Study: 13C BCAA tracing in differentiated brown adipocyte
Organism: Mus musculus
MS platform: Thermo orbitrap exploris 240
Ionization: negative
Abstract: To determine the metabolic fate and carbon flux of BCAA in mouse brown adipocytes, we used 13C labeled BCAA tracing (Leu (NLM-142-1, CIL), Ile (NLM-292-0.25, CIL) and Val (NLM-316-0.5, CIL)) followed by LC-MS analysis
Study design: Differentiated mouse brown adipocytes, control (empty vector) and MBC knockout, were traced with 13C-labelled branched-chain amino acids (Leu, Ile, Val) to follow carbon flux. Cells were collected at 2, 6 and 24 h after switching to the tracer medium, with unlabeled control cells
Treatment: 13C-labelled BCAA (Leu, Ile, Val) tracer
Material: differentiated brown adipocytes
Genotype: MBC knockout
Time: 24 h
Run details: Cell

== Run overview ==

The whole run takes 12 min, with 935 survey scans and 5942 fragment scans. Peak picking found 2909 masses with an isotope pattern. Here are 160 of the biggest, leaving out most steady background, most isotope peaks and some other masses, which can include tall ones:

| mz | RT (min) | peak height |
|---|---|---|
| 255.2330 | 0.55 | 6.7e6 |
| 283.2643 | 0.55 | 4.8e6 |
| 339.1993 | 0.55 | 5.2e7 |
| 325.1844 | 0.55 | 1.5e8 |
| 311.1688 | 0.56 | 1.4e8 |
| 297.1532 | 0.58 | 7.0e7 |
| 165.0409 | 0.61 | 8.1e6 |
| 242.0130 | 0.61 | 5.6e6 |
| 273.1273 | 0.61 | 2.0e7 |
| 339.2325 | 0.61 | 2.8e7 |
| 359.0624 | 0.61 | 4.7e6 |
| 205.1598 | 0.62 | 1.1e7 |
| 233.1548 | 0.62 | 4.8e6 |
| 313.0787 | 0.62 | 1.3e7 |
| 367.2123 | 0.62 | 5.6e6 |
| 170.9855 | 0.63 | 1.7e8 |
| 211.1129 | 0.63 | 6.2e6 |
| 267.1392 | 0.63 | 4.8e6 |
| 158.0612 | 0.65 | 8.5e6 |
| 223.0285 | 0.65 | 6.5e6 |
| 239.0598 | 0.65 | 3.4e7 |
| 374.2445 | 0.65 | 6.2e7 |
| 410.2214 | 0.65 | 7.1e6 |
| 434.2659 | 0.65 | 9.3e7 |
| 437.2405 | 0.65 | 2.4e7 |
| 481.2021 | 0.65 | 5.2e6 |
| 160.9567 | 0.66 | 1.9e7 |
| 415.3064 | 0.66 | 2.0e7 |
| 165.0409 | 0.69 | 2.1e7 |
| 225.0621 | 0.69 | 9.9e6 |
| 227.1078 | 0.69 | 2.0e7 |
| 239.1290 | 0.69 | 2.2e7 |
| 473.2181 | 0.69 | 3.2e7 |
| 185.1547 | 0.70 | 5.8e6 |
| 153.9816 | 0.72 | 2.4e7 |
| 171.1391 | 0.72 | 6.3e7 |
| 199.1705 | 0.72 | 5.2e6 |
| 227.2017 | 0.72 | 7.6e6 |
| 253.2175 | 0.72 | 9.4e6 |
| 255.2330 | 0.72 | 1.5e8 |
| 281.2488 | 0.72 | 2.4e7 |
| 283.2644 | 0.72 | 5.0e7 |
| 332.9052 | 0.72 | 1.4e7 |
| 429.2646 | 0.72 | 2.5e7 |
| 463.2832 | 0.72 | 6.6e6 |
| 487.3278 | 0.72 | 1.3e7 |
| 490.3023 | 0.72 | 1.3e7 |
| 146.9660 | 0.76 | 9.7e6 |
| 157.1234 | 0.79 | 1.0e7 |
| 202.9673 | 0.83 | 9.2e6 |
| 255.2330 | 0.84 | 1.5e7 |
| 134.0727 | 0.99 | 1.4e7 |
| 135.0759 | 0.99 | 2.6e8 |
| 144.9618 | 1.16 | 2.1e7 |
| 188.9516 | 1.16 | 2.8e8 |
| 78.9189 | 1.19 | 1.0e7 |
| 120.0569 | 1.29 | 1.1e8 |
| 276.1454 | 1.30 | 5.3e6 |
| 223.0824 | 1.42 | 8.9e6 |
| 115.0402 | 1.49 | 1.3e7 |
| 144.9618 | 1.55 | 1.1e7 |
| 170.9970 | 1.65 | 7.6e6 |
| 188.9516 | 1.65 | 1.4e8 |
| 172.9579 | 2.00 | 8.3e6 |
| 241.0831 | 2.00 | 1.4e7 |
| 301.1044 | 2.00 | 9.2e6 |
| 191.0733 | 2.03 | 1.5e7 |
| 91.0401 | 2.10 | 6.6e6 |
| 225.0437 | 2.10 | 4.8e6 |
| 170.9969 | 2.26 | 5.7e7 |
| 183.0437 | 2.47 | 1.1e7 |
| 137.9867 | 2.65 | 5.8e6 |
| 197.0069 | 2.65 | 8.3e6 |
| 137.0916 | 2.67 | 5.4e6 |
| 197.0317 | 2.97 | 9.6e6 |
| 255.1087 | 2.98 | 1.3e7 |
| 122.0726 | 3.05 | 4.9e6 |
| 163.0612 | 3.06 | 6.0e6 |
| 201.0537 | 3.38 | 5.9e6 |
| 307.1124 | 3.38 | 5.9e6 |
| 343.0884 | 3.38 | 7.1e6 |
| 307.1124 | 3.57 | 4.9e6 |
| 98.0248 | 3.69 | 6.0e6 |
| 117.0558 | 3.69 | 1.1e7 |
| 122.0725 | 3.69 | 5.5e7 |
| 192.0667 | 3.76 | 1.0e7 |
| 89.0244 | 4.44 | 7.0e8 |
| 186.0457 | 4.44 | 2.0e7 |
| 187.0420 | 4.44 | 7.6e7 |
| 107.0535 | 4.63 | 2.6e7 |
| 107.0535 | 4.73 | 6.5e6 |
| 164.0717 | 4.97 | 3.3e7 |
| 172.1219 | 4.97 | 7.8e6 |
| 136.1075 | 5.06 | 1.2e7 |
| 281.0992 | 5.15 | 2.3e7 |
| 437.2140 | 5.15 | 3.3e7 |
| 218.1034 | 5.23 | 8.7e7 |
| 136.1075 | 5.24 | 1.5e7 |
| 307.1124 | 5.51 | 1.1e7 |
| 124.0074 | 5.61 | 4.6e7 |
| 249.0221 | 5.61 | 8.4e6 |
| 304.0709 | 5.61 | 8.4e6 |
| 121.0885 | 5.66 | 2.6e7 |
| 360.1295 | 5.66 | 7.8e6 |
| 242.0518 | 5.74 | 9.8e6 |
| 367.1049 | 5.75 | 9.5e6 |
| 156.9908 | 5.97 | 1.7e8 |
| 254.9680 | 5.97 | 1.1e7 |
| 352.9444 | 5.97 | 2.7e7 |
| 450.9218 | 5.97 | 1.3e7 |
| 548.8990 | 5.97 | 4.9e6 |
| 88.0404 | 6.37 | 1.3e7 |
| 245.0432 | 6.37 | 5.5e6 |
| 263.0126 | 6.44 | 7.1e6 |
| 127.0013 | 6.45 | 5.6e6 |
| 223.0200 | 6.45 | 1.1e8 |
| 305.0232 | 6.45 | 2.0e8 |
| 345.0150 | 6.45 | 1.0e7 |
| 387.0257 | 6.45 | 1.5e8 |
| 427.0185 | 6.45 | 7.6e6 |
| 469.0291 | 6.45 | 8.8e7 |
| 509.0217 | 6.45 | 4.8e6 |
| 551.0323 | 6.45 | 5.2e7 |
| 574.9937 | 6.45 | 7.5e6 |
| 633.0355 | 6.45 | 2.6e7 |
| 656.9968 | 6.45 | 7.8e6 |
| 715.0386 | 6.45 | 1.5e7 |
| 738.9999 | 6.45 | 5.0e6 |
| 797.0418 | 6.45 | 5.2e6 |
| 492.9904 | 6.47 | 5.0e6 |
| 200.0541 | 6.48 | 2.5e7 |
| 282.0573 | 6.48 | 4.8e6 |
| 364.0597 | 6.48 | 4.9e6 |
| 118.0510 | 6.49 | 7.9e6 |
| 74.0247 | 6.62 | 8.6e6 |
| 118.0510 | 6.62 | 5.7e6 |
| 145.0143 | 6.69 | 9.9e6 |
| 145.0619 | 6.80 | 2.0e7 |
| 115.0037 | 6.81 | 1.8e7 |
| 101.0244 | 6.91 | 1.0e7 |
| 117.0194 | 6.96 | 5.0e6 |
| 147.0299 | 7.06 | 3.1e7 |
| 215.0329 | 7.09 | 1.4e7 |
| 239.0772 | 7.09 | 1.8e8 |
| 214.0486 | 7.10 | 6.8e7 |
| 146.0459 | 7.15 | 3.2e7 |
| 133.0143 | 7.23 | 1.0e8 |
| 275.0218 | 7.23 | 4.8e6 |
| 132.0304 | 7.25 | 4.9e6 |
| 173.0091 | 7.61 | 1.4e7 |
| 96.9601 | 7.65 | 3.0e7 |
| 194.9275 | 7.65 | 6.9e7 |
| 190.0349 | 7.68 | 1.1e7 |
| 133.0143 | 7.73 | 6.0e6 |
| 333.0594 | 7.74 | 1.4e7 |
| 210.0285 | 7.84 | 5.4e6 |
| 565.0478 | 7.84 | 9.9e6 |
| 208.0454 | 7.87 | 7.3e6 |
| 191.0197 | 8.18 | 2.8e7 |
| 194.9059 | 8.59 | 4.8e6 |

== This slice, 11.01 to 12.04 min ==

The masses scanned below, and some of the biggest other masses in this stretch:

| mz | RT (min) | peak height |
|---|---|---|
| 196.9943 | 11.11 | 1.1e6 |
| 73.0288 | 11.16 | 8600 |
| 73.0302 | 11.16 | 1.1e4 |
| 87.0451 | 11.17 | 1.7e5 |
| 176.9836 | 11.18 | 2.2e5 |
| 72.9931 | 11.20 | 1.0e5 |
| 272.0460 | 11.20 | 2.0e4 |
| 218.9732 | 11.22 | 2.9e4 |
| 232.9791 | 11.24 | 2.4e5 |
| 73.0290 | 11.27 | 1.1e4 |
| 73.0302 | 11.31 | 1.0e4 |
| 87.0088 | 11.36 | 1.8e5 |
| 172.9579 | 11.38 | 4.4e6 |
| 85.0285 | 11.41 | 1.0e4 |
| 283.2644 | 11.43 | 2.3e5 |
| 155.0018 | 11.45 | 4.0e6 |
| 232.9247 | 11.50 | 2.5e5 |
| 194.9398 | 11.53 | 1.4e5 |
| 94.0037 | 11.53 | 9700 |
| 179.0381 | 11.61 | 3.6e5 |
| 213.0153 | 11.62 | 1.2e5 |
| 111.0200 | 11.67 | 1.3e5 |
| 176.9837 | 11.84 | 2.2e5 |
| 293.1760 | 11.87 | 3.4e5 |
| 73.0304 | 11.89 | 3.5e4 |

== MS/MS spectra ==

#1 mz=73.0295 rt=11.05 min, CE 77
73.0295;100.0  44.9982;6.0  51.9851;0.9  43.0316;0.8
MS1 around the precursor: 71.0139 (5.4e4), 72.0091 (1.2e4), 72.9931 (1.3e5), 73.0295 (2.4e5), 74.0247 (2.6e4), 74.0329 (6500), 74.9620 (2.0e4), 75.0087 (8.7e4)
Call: Ion formula C3H5O2-; adduct and structure open. Estimated probability 1.00.
Fragment ions:
- 44.9982 CHO2- (C2H4 lost)
- 73.0295 C3H5O2- (precursor)
Possible structures for C3H6O2 [M-H]- (probability):
- propionate, CCC(=O)O: 10%
- Hydroxyacetone, CC(=O)CO: 5%
- Methyl acetate, COC(C)=O: 3%
- other: 82%

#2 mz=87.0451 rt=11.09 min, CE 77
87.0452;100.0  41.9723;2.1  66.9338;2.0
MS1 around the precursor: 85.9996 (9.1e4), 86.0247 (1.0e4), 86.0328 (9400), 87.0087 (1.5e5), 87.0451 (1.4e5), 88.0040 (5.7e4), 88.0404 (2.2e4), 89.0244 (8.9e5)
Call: Ion formula C4H7O2-; adduct and structure open. This scan alone may not settle the call. The spectrum may be mixed.

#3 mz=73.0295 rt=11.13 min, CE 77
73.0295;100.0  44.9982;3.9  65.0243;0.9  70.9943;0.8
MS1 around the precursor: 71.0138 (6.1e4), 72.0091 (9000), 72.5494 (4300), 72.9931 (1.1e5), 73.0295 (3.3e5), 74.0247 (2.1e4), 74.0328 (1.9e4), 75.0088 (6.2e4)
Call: Ion formula C3H5O2-; adduct and structure open. Estimated probability 1.00.
Fragment ions:
- 44.9982 CHO2- (C2H4 lost)
- 73.0295 C3H5O2- (precursor)
Possible structures (probability):
- propionate, CCC(=O)O as [M-H]-: 10%
- Hydroxyacetone, CC(=O)CO as [M-H]-: 5%
- Methyl acetate, COC(C)=O as [M-H]-: 4%
- Glycerol, OCC(O)CO as [M-H-H2O]-: 3%
- other: 78%

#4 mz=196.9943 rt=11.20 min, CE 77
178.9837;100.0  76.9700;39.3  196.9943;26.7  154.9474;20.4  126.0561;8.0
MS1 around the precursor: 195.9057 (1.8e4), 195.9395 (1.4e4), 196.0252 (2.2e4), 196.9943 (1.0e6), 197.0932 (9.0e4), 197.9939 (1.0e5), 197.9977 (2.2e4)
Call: Likely inorganic or metal-containing ion. Estimated probability 0.80.

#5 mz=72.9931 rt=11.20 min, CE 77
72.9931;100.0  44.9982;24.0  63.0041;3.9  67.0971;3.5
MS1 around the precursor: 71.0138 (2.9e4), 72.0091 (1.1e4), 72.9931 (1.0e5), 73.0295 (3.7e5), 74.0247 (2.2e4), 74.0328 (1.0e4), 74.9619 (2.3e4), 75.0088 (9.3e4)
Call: C2HO3-; most likely C2H2O3 as [M-H]-. No structure assigned. Estimated probability 0.71. The spectrum may be mixed.
Fragment ions:
- 44.9982 CHO2- (CO lost)
- 72.9931 C2HO3- (precursor)
Possible structures for C2H2O3 [M-H]- (probability):
- glyoxylate, O=CC(=O)O: 41%
- other: 59%

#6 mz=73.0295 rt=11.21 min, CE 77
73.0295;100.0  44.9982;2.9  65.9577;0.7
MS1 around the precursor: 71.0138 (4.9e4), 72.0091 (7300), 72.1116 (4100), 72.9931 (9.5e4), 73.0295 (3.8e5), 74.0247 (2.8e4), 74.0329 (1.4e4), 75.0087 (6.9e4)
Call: Ion formula C3H5O2-; adduct and structure open. Estimated probability 1.00.
Fragment ions:
- 44.9982 CHO2- (C2H4 lost)
- 73.0295 C3H5O2- (precursor)
Possible structures for C3H6O2 [M-H]- (probability):
- propionate, CCC(=O)O: 10%
- Hydroxyacetone, CC(=O)CO: 5%
- Methyl acetate, COC(C)=O: 3%
- other: 82%

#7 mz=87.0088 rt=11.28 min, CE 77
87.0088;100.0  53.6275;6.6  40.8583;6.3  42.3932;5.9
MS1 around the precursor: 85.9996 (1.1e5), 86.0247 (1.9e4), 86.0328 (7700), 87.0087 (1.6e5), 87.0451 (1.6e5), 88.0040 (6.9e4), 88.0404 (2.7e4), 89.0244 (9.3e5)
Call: Ion formula C3H3O3-; adduct and structure open. This scan alone may not settle the call. The spectrum may be mixed.

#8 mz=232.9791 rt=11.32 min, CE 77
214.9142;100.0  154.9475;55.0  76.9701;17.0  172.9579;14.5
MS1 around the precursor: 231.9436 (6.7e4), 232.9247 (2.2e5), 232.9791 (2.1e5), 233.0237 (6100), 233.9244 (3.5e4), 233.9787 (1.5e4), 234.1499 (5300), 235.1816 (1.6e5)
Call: Likely inorganic or metal-containing ion. Estimated probability 0.80. The spectrum may be mixed.

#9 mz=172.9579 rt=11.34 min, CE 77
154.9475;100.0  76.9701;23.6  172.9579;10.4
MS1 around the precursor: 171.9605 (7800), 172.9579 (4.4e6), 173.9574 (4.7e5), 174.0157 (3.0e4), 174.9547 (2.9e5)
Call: Likely inorganic or metal-containing ion. Estimated probability 0.80.

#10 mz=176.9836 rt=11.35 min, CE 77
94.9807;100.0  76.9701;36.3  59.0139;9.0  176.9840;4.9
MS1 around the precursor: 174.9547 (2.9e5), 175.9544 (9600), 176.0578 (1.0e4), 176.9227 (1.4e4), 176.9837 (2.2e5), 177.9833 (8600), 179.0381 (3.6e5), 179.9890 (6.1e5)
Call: Likely inorganic or metal-containing ion. Estimated probability 0.80.

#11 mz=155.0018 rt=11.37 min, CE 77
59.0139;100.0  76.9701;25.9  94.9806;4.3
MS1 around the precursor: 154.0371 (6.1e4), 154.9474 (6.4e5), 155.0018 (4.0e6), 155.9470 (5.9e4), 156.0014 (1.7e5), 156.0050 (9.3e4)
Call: Best ion formula, uncertain: C3H7O5S-. The call may need more than this one scan. Estimated probability 0.84.
Fragment ions:
- 59.0139 C2H3O2- (CH4O3S lost)
- 76.9701 CHO2S- (C2H6O3 lost)
- 94.9806 CH3O3S- (C2H4O2 lost)
Possible structures for C3H8O5S [M-H]- (probability):
- LLQ, O=S(=O)(O)CC(O)CO: 45%
- 2,2-dihydroxypropane-1-sulfonic acid, CC(O)(O)CS(=O)(=O)O: 3%
- other: 52%

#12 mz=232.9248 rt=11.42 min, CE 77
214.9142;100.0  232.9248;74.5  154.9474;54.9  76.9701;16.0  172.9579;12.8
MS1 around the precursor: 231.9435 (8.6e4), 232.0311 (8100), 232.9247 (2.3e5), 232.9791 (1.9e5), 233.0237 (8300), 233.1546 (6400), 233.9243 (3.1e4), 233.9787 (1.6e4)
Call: Likely inorganic or metal-containing ion. Estimated probability 0.80.

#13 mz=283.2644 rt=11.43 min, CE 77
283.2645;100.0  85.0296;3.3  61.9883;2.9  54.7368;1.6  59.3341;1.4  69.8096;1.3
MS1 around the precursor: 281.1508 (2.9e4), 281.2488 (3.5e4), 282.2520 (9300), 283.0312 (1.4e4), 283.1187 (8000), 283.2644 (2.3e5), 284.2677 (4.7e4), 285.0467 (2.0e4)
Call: Ion formula C18H35O2-; adduct and structure open. This scan alone may not settle the call.

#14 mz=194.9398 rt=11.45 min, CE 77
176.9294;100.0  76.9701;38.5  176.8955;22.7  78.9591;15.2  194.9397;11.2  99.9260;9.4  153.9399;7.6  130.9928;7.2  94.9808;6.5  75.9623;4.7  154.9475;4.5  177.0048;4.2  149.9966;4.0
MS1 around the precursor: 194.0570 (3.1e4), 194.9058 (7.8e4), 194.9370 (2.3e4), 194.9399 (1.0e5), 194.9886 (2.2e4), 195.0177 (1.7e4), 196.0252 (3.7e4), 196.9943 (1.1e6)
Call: Likely inorganic or metal-containing ion. Estimated probability 0.80. The spectrum may be mixed.

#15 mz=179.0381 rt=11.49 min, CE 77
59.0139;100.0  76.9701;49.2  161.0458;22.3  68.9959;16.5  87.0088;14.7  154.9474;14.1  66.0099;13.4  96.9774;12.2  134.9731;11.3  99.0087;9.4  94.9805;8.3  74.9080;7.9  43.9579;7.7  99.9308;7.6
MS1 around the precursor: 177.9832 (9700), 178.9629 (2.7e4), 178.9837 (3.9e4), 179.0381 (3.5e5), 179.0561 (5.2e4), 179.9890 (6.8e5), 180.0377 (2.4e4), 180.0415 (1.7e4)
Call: Tentative formulas, best first: C6H11O4S-, score 0.75. If right, neutral C6H12O4S, [M-H]-. If C6H11O4S-: fragments: 99.0087 C4H3O3-, 94.9805 CH3O3S-, 87.0088 C3H3O3-, 76.9701 CHO2S-, 59.0139 C2H3O2-. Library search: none.

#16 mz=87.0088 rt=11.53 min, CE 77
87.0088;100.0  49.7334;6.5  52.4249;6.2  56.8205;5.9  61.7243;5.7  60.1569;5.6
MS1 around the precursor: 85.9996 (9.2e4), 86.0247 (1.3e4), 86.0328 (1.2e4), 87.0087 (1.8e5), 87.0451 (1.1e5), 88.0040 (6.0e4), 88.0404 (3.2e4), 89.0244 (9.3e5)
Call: Ion formula C3H3O3-; adduct and structure open. This scan alone may not settle the call.

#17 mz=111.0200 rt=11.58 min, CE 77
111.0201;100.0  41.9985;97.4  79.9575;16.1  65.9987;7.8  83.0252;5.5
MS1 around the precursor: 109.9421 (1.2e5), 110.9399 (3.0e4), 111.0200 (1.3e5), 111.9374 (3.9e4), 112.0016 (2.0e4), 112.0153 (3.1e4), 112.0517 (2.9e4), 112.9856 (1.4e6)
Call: C4H3N2O2-; most likely C4H4N2O2 as [M-H]-. No structure assigned. Estimated probability 0.97.
Fragment ions:
- 41.9985 CNO- (C3H3NO lost)
- 65.9987 C3NO- (CH3NO lost)
- 83.0252 C3H3N2O- (CO lost)
- 111.0201 C4H3N2O2- (precursor)
Possible structures for C4H4N2O2 [M-H]- (probability):
- Uracil, O=c1cc[nH]c(=O)[nH]1: 36%
- 2-methylideneimidazolidine-4,5-dione, C=C1NC(=O)C(=O)N1: 5%
- 5-methylimidazole-2,4-dione, CC1=NC(=O)NC1=O: 3%
- pyrazine-2,5-diol, Oc1cnc(O)cn1: 3%
- other: 53%

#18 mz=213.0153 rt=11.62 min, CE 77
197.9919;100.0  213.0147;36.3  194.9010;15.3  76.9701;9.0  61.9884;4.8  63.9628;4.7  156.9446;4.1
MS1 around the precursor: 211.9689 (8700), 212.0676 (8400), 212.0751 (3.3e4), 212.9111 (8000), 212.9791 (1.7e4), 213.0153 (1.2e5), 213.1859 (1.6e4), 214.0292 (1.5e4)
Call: Ion formula C7H5N2O6-; adduct and structure open. Estimated probability 0.97.

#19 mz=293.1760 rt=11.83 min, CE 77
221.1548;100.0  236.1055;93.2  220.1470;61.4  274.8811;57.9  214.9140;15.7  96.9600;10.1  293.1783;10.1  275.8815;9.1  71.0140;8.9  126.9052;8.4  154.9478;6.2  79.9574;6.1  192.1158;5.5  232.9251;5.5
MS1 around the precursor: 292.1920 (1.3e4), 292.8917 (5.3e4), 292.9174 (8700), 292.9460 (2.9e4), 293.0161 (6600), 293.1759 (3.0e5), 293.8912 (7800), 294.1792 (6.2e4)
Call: Tentative formulas, best first: C17H25O4-, score 0.82. If C17H25O4-: fragments: 221.1548 C14H21O2-, 71.0140 C3H3O2-. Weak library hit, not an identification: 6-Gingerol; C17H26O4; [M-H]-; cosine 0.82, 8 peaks.

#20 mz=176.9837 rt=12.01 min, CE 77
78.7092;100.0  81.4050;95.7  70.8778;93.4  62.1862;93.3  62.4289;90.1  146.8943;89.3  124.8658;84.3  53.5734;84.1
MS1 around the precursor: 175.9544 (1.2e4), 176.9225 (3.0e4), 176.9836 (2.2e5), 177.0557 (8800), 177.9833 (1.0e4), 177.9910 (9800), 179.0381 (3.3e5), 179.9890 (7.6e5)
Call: Likely inorganic or metal-containing ion. This scan alone may not settle the call. Estimated probability 0.78.

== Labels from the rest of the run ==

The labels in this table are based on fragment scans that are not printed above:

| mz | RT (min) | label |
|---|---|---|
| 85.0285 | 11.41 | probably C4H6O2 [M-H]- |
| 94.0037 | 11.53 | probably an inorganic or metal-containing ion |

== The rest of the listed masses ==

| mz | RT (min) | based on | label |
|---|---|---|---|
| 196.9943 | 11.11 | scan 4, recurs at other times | probably an inorganic or metal-containing ion (perhaps background, or a peak's tail) |
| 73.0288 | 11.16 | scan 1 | C3H5O2- |
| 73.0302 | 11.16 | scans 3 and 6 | C3H5O2- |
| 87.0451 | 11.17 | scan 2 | probably C4H7O2- (the spectrum may be mixed) |
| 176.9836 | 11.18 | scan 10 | probably an inorganic or metal-containing ion |
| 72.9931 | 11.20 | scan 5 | probably C2H2O3 [M-H]- (the spectrum may be mixed) |
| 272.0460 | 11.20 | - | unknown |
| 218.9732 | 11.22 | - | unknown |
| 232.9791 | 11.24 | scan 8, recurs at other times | probably an inorganic or metal-containing ion (perhaps background, or a peak's tail) |
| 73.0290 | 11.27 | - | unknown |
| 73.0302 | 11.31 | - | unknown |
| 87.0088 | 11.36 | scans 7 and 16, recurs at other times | probably C3H3O3- (the spectrum may be mixed) (perhaps background, or a peak's tail) |
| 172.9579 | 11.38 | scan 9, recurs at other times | probably an inorganic or metal-containing ion (perhaps background, or a peak's tail) |
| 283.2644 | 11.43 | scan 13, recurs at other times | probably C18H35O2- (perhaps background, or a peak's tail) |
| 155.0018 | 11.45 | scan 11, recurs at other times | tentatively C3H7O5S- (perhaps background, or a peak's tail) |
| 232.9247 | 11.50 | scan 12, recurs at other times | probably an inorganic or metal-containing ion (perhaps background, or a peak's tail) |
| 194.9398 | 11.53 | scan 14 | probably an inorganic or metal-containing ion |
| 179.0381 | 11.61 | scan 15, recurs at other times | unknown (perhaps background, or a peak's tail) |
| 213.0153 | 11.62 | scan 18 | C7H5N2O6- |
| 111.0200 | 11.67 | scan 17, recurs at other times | probably C4H4N2O2 [M-H]- (perhaps background, or a peak's tail) |
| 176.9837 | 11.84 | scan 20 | probably an inorganic or metal-containing ion |
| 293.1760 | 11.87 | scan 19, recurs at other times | unknown (perhaps background, or a peak's tail) |
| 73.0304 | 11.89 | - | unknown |